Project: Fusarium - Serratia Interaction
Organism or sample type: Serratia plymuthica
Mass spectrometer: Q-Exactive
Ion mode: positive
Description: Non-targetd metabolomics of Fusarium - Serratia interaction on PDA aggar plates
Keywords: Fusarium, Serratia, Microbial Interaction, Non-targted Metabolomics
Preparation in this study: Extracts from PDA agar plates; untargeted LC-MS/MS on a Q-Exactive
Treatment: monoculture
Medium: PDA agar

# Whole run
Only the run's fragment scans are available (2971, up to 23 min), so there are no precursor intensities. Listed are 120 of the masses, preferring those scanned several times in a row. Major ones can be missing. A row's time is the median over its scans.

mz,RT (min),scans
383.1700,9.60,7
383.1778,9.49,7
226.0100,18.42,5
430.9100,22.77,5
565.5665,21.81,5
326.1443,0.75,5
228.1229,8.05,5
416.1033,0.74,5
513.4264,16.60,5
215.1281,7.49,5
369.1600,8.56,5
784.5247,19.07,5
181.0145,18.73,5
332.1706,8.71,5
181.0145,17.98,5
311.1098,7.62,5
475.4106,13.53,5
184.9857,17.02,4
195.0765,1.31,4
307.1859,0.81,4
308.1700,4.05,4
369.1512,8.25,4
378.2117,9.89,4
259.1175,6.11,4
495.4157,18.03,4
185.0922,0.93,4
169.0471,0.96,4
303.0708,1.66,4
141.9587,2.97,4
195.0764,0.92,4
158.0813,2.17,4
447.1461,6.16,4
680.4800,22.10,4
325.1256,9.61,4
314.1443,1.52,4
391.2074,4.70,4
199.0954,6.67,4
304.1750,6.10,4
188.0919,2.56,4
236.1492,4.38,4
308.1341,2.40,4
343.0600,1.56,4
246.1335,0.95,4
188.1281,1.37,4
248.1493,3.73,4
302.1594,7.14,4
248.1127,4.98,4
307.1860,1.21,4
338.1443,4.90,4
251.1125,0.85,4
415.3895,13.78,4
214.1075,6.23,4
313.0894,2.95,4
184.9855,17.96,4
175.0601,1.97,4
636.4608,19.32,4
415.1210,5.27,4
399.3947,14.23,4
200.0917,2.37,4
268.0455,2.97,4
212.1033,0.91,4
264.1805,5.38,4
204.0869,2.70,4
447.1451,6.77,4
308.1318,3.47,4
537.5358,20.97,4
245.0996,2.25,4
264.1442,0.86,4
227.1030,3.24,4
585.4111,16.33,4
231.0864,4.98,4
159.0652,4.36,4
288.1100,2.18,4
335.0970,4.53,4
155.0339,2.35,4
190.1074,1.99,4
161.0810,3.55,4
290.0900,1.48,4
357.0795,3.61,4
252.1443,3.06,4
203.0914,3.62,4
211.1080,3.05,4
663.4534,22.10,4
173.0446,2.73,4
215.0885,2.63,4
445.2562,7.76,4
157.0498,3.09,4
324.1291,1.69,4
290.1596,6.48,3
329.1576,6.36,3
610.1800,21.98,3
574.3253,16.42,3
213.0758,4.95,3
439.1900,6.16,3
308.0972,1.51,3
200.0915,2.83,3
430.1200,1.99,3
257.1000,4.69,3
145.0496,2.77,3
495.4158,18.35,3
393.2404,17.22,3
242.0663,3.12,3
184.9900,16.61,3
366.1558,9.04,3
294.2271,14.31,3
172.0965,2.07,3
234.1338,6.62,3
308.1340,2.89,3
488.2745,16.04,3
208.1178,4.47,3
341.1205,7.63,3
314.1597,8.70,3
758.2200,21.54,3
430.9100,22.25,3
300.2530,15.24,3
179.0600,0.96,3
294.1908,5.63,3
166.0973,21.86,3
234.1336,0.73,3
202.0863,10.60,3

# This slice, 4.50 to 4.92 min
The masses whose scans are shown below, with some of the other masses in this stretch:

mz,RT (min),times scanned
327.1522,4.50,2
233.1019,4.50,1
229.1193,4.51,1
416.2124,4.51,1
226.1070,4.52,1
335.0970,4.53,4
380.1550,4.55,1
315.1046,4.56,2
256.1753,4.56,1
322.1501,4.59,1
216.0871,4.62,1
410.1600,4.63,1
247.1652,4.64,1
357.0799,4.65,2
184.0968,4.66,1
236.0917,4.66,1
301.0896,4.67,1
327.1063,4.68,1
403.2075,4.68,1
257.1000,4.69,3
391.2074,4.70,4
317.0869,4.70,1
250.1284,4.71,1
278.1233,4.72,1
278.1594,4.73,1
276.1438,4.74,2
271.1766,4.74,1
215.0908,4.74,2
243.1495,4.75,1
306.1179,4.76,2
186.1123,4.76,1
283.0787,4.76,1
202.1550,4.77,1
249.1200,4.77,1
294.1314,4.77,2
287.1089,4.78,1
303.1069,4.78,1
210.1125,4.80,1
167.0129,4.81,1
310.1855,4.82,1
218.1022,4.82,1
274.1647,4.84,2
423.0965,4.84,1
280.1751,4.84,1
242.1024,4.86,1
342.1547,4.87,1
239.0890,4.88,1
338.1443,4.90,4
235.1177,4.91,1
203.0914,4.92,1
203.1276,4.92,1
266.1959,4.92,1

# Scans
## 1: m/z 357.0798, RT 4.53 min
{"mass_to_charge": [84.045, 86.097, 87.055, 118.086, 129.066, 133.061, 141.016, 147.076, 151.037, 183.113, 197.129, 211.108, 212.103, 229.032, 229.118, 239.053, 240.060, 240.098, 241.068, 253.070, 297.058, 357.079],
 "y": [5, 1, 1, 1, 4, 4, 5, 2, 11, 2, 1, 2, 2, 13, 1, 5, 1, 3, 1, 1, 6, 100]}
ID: C13H18NaO10+; most likely C13H18O10 as [M+Na]+. No structure assigned. Estimated probability 0.84. Class: Carboxylic acids and derivatives.
Fragment ions: 141.016 = C4H6NaO4+; 151.037 = C6H8NaO3+; 229.032 = C7H10NaO7+; 239.053 = C9H12NaO6+; 241.068 = C9H14NaO6+; 253.070 = C12H13O6+; 297.058 = C11H14NaO8+ (C2H4O2 lost); 357.079 = precursor

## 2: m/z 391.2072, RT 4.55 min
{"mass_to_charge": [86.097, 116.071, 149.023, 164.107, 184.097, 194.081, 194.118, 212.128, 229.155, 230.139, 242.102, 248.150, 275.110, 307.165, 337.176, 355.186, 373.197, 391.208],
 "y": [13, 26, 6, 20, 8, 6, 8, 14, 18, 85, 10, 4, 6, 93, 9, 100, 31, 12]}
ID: C17H31N2O8+; most likely C17H30N2O8 as [M+H]+. No structure assigned. Estimated probability 0.99. Class: Carboxylic acids and derivatives.
Fragment ions: 86.097 = C5H12N+; 116.071 = C5H10NO2+; 149.023 = C8H5O3+; 164.107 = C10H14NO+; 184.097 = C9H14NO3+; 194.081 = C10H12NO3+; 194.118 = C11H16NO2+; 212.128 = C11H18NO3+; 229.155 = C11H21N2O3+; 230.139 = C11H20NO4+; 242.102 = C11H16NO5+; 248.150 = C11H22NO5+; 307.165 = C16H23N2O4+; 337.176 = C17H25N2O5+ (3 H2O lost); 355.186 = C17H27N2O6+ (2 H2O lost); 373.197 = C17H29N2O7+ (H2O lost); 391.208 = precursor
Structure candidates for C17H30N2O8 [M+H]+, most likely first: CC(C)CC(NCC(=O)C(O)C(O)C(O)CO)C(=O)N1CCCC1C(=O)O (in silico): 0.15; none of these: 0.85

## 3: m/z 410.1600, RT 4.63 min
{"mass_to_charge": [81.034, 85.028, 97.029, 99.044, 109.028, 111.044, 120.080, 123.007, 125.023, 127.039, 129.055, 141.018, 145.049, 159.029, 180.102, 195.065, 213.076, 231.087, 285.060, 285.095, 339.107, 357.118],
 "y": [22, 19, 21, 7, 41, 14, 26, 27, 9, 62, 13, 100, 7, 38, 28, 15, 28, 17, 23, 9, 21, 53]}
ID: Fragments with one fitting formula: 127.039 C6H7O3+, 120.080 C8H10N+, 99.044 C5H7O2+, 97.029 C5H5O2+, 85.028 C4H5O2+, 81.034 C5H5O+.

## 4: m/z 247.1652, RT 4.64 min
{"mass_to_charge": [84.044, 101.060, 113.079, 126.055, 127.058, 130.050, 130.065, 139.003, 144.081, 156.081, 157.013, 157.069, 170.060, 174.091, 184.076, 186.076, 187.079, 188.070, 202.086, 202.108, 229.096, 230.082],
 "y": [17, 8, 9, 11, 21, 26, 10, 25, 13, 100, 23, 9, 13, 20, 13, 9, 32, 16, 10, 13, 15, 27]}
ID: Precursor loses C2H7N to 202.108. Fragments with one fitting formula: 130.050 C5H8NO3+, 101.060 C5H9O2+, 84.044 C4H6NO+.

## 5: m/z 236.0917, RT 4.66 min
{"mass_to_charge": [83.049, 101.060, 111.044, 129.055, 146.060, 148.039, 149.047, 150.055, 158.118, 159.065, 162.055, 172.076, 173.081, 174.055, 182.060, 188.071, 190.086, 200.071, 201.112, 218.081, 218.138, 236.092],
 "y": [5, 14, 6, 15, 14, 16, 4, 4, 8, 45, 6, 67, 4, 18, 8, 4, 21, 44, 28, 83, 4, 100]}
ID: C12H14NO4+; most likely C12H13NO4 as [M+H]+. No structure assigned. Estimated probability 0.73.
Fragment ions: 83.049 = C5H7O+; 101.060 = C5H9O2+; 111.044 = C6H7O2+; 129.055 = C6H9O3+; 146.060 = C9H8NO+ (C3H6O3 lost); 148.039 = C8H6NO2+ (C4H8O2 lost); 150.055 = C8H8NO2+ (C4H6O2 lost); 159.065 = C7H11O4+ (C5H3N lost); 162.055 = C9H8NO2+ (C3H6O2 lost); 172.076 = C11H10NO+ (CH2O2 + H2O lost); 174.055 = C10H8NO2+ (C2H6O2 lost); 182.060 = C12H8NO+ (3 H2O lost); 188.071 = C11H10NO2+ (CH4O2 lost); 190.086 = C11H12NO2+ (CH2O2 lost); 200.071 = C12H10NO2+ (2 H2O lost); 218.081 = C12H12NO3+ (H2O lost); 236.092 = precursor

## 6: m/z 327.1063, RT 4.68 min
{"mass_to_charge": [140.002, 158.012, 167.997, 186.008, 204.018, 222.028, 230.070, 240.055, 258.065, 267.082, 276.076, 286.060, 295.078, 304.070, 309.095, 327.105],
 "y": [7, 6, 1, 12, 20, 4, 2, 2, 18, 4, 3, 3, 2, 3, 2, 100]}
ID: Ranked ion formulas (unconfirmed): C14H16N4NaO4+, score 0.08.

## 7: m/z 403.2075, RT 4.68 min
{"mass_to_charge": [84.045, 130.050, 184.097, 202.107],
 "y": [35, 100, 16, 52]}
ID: Possibly a dimer of the ion at 202.107. Fragments with one fitting formula: 130.050 C5H8NO3+, 84.045 C4H6NO+.

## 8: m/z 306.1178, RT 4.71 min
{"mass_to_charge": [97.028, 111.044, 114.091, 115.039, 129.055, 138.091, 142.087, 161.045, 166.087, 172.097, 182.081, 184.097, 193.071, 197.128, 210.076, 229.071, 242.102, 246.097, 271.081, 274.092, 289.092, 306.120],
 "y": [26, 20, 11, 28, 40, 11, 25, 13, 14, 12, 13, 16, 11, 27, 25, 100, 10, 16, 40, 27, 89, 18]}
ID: Tentative composition C12H20NO8+. Estimated probability 0.77.
Fragment ions: 97.028 = C5H5O2+; 111.044 = C6H7O2+; 115.039 = C5H7O3+; 129.055 = C6H9O3+; 161.045 = C6H9O5+; 166.087 = C9H12NO2+; 172.097 = C8H14NO3+; 182.081 = C9H12NO3+; 184.097 = C9H14NO3+; 193.071 = C7H13O6+; 210.076 = C10H12NO4+; 229.071 = C10H13O6+ (C2H7NO2 lost); 242.102 = C11H16NO5+ (CH2O2 + H2O lost); 246.097 = C10H16NO6+ (C2H4O2 lost); 271.081 = C12H15O7+ (H2O + NH3 lost); 274.092 = C11H16NO7+ (CH4O lost); 289.092 = C12H17O8+ (NH3 lost); 306.120 = precursor

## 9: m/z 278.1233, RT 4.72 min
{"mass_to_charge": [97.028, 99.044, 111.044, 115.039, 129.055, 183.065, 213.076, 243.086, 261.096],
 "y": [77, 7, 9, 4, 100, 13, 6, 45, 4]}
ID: C11H20NO7+; most likely C11H16O7 as [M+NH4]+. No structure assigned. Estimated probability 0.99.
Fragment ions: 97.028 = C5H5O2+; 99.044 = C5H7O2+; 111.044 = C6H7O2+; 115.039 = C5H7O3+; 129.055 = C6H9O3+; 183.065 = C9H11O4+; 213.076 = C10H13O5+; 243.086 = C11H15O6+ (H2O + NH3 lost); 261.096 = C11H17O7+ (NH3 lost)

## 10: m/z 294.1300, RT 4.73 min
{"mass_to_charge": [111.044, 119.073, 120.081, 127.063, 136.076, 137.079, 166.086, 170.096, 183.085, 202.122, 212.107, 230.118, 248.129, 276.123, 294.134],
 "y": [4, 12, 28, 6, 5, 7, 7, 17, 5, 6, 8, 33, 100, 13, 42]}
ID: Fragments with one fitting formula: 170.096 C12H12N+, 120.081 C8H10N+.

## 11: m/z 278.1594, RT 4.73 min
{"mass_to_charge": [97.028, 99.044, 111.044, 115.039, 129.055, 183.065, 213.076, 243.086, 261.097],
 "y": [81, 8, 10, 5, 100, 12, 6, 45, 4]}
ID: Tentative composition C12H24NO6+. This spectrum alone may not be enough to confirm it. Estimated probability 0.56.
Fragment ions: 97.028 = C5H5O2+; 99.044 = C5H7O2+; 111.044 = C6H7O2+; 115.039 = C5H7O3+; 129.055 = C6H9O3+; 183.065 = C9H11O4+

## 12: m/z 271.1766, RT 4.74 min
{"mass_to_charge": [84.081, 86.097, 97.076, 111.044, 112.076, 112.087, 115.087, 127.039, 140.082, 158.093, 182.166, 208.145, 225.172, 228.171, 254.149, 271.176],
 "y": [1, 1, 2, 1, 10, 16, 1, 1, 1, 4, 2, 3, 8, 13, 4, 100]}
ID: C12H23N4O3+; most likely C12H22N4O3 as [M+H]+. No structure assigned. Estimated probability 0.85. Class: Carboxylic acids and derivatives.
Fragment ions: 84.081 = C5H10N+; 86.097 = C5H12N+; 97.076 = C5H9N2+; 111.044 = C6H7O2+; 112.076 = C6H10NO+; 112.087 = C5H10N3+; 115.087 = C5H11N2O+; 127.039 = C6H7O3+; 140.082 = C6H10N3O+; 158.093 = C6H12N3O2+; 182.166 = C10H20N3+ (C2H3NO3 lost); 208.145 = C11H18N3O+ (CH5NO2 lost); 225.172 = C11H21N4O+ (CH2O2 lost); 228.171 = C11H22N3O2+ (HNCO lost); 254.149 = C12H20N3O3+ (NH3 lost); 271.176 = precursor

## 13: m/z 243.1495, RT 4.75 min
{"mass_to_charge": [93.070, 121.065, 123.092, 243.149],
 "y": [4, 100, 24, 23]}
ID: C15H19N2O+; most likely C15H18N2O as [M+H]+. No structure assigned. Estimated probability 0.72.
Fragment ions: 93.070 = C7H9+; 121.065 = C8H9O+; 123.092 = C7H11N2+; 243.149 = precursor

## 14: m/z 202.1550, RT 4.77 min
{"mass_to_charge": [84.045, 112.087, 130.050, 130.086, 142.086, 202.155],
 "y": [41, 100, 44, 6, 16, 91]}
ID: Tentative composition C9H20N3O2+. Estimated probability 0.90.
Fragment ions: 84.045 = C4H6NO+; 112.087 = C5H10N3+ (C4H10O2 lost); 130.086 = C6H12NO2+ (C3H8N2 lost); 142.086 = C7H12NO2+ (C2H8N2 lost); 202.155 = precursor

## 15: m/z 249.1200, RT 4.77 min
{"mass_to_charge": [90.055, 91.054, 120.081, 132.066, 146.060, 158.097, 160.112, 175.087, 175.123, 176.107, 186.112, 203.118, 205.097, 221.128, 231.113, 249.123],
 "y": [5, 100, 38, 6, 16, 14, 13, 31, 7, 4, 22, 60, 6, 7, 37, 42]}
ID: Fragments with one fitting formula: 132.066 C5H10NO3+, 120.081 C8H10N+, 91.054 C7H7+, 90.055 C3H8NO2+.

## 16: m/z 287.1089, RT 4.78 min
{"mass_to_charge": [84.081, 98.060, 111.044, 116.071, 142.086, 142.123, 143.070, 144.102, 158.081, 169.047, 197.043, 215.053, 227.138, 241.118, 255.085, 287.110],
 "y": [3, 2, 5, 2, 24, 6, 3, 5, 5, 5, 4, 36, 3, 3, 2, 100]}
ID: Fragments with one fitting formula: 84.081 C5H10N+.

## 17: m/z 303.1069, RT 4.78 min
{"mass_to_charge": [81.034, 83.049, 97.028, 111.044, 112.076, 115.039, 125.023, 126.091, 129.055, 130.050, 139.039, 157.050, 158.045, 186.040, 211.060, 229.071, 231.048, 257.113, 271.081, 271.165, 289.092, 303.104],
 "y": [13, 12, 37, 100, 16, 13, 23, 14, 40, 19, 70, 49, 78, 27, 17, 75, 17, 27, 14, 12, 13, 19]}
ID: Tentative composition C11H20NaO8+. This ion alone may not settle the call. Estimated probability 0.58.
Fragment ions: 81.034 = C5H5O+; 83.049 = C5H7O+; 97.028 = C5H5O2+; 111.044 = C6H7O2+; 115.039 = C5H7O3+; 125.023 = C6H5O3+; 129.055 = C6H9O3+; 139.039 = C7H7O3+; 157.050 = C7H9O4+; 211.060 = C10H11O5+; 229.071 = C10H13O6+; 231.048 = C7H12NaO7+ (C4H8O lost); 303.104 = precursor

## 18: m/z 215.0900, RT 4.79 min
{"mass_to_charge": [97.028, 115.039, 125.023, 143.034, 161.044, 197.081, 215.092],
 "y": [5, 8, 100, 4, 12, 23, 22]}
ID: Tentative composition C10H15O5+. Estimated probability 0.72.
Fragment ions: 97.028 = C5H5O2+; 115.039 = C5H7O3+; 125.023 = C6H5O3+ (C4H10O2 lost); 143.034 = C6H7O4+ (C4H8O lost); 161.044 = C6H9O5+ (C4H6 lost); 197.081 = C10H13O4+ (H2O lost); 215.092 = precursor

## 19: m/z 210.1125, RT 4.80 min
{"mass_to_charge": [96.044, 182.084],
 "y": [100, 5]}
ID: Ranked ion formulas (unconfirmed): C11H16NO3+, score 0.80. If right, neutral C11H15NO3, [M+H]+.

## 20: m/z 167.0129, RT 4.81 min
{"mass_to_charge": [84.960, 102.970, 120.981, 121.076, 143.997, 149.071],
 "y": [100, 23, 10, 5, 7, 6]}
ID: Reads as inorganic or metal-containing ion. Estimated probability 0.80.

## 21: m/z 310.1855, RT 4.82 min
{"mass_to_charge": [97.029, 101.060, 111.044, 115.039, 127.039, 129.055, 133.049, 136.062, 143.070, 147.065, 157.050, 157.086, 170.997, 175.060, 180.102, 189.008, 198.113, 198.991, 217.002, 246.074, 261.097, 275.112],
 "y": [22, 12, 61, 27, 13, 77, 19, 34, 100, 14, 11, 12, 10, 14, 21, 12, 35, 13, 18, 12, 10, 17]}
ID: Ranked ion formulas (unconfirmed): C13H28NO7+, score 0.32. Fragments with one fitting formula: 97.029 C5H5O2+.

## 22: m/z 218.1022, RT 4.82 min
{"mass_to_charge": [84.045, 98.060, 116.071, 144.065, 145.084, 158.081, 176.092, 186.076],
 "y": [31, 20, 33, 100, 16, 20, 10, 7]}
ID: C9H16NO5+; most likely C9H15NO5 as [M+H]+. No structure assigned. Estimated probability 0.93. Class: Carboxylic acids and derivatives.
Fragment ions: 84.045 = C4H6NO+; 98.060 = C5H8NO+; 116.071 = C5H10NO2+; 144.065 = C6H10NO3+ (C3H6O2 lost); 158.081 = C7H12NO3+ (C2H4O2 lost); 176.092 = C7H14NO4+ (C2H2O lost); 186.076 = C8H12NO4+ (CH4O lost)
Structure candidates for C9H15NO5 [M+H]+, most likely first: dimethyl (2S)-2-acetamidopentanedioate, COC(=O)CCC(NC(C)=O)C(=O)OC: 0.17; 2-(propanoylamino)hexanedioic acid, CCC(=O)NC(CCCC(=O)O)C(=O)O (in silico): 0.05; none of these: 0.78

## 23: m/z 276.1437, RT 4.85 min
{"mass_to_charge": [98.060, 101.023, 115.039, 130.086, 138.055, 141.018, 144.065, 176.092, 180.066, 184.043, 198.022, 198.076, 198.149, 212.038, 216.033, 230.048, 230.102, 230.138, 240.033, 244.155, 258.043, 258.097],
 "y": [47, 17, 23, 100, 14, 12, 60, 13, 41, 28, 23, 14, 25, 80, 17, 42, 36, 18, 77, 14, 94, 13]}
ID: C12H22NO6+; most likely C12H21NO6 as [M+H]+. No structure assigned. Estimated probability 0.90. Class: Carboxylic acids and derivatives. A better scan would help confirm this.
Fragment ions: 98.060 = C5H8NO+; 101.023 = C4H5O3+; 115.039 = C5H7O3+; 130.086 = C6H12NO2+; 138.055 = C7H8NO2+; 141.018 = C6H5O4+; 144.065 = C6H10NO3+; 176.092 = C7H14NO4+; 180.066 = C9H10NO3+; 198.076 = C9H12NO4+; 198.149 = C11H20NO2+ (CH2O4 lost); 230.102 = C10H16NO5+ (C2H6O lost); 230.138 = C11H20NO4+ (CH2O2 lost)

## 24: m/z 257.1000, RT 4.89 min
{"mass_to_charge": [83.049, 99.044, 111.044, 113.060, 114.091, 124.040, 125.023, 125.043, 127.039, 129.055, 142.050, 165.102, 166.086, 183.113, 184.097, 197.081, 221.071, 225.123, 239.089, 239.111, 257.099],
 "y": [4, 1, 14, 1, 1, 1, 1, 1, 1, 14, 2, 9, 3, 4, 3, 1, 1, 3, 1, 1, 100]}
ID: The ion is C10H18NaO6+. A better scan would help confirm this. Estimated probability 0.92.
Fragment ions: 83.049 = C5H7O+; 99.044 = C5H7O2+; 111.044 = C6H7O2+; 113.060 = C6H9O2+; 125.023 = C6H5O3+; 127.039 = C6H7O3+; 129.055 = C6H9O3+; 197.081 = C10H13O4+; 239.089 = C10H16NaO5+ (H2O lost); 257.099 = precursor

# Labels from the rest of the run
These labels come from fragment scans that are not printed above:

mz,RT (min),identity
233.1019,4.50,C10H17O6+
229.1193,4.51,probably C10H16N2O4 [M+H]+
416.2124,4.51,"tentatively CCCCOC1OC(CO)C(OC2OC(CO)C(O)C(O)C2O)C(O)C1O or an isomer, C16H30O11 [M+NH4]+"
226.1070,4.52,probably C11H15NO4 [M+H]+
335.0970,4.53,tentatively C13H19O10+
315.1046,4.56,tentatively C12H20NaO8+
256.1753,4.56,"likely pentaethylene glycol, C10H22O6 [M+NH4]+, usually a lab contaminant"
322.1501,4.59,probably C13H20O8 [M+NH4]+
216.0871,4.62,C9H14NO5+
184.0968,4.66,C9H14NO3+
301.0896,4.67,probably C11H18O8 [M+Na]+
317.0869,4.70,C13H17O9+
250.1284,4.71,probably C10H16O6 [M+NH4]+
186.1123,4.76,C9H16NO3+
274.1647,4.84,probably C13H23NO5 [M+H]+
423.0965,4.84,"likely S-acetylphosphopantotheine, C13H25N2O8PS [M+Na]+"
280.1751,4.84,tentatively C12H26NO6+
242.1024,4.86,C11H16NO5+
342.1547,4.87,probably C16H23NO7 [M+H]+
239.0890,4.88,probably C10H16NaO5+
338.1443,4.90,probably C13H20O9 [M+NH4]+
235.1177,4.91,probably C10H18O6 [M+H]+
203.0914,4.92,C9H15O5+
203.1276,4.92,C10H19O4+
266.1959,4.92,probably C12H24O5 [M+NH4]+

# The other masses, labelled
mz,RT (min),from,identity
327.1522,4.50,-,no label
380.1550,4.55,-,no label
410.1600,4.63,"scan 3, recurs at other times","no label (perhaps background, or a peak's tail)"
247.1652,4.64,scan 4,no label
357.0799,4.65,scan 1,probably C13H18O10 [M+Na]+
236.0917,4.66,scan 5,probably C12H13NO4 [M+H]+
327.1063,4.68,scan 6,no label
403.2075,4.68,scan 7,no label
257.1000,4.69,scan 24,probably C10H18NaO6+
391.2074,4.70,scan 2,probably C17H30N2O8 [M+H]+
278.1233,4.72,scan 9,probably C11H16O7 [M+NH4]+
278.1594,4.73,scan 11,tentatively C12H24NO6+
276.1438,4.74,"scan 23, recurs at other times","probably C12H21NO6 [M+H]+ (perhaps background, or a peak's tail)"
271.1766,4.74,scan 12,probably C12H22N4O3 [M+H]+
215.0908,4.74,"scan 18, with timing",probably [M+H-H2O]+ of the molecule that gives 250.1284 (C10H16O6)
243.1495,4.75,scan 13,probably C15H18N2O [M+H]+
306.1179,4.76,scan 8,tentatively C12H20NO8+
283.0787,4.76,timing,probably [M+Na]+ of the molecule that gives 278.1233 (C11H16O7)
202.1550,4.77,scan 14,tentatively C9H20N3O2+
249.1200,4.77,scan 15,no label
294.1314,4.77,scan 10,no label
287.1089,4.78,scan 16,no label
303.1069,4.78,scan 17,tentatively C11H20NaO8+
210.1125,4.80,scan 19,no label
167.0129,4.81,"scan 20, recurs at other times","probably an inorganic or metal-containing ion (perhaps background, or a peak's tail)"
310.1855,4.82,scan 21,no label
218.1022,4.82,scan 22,probably C9H15NO5 [M+H]+

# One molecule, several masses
- At 4.71 min, 2 masses probably come from one molecule, C10H16O6: 250.1284 [M+NH4]+ and 215.0908 [M+H-H2O]+.
- At 4.72 min, 2 masses probably come from one molecule, C11H16O7: 278.1233 [M+NH4]+ and 283.0787 [M+Na]+.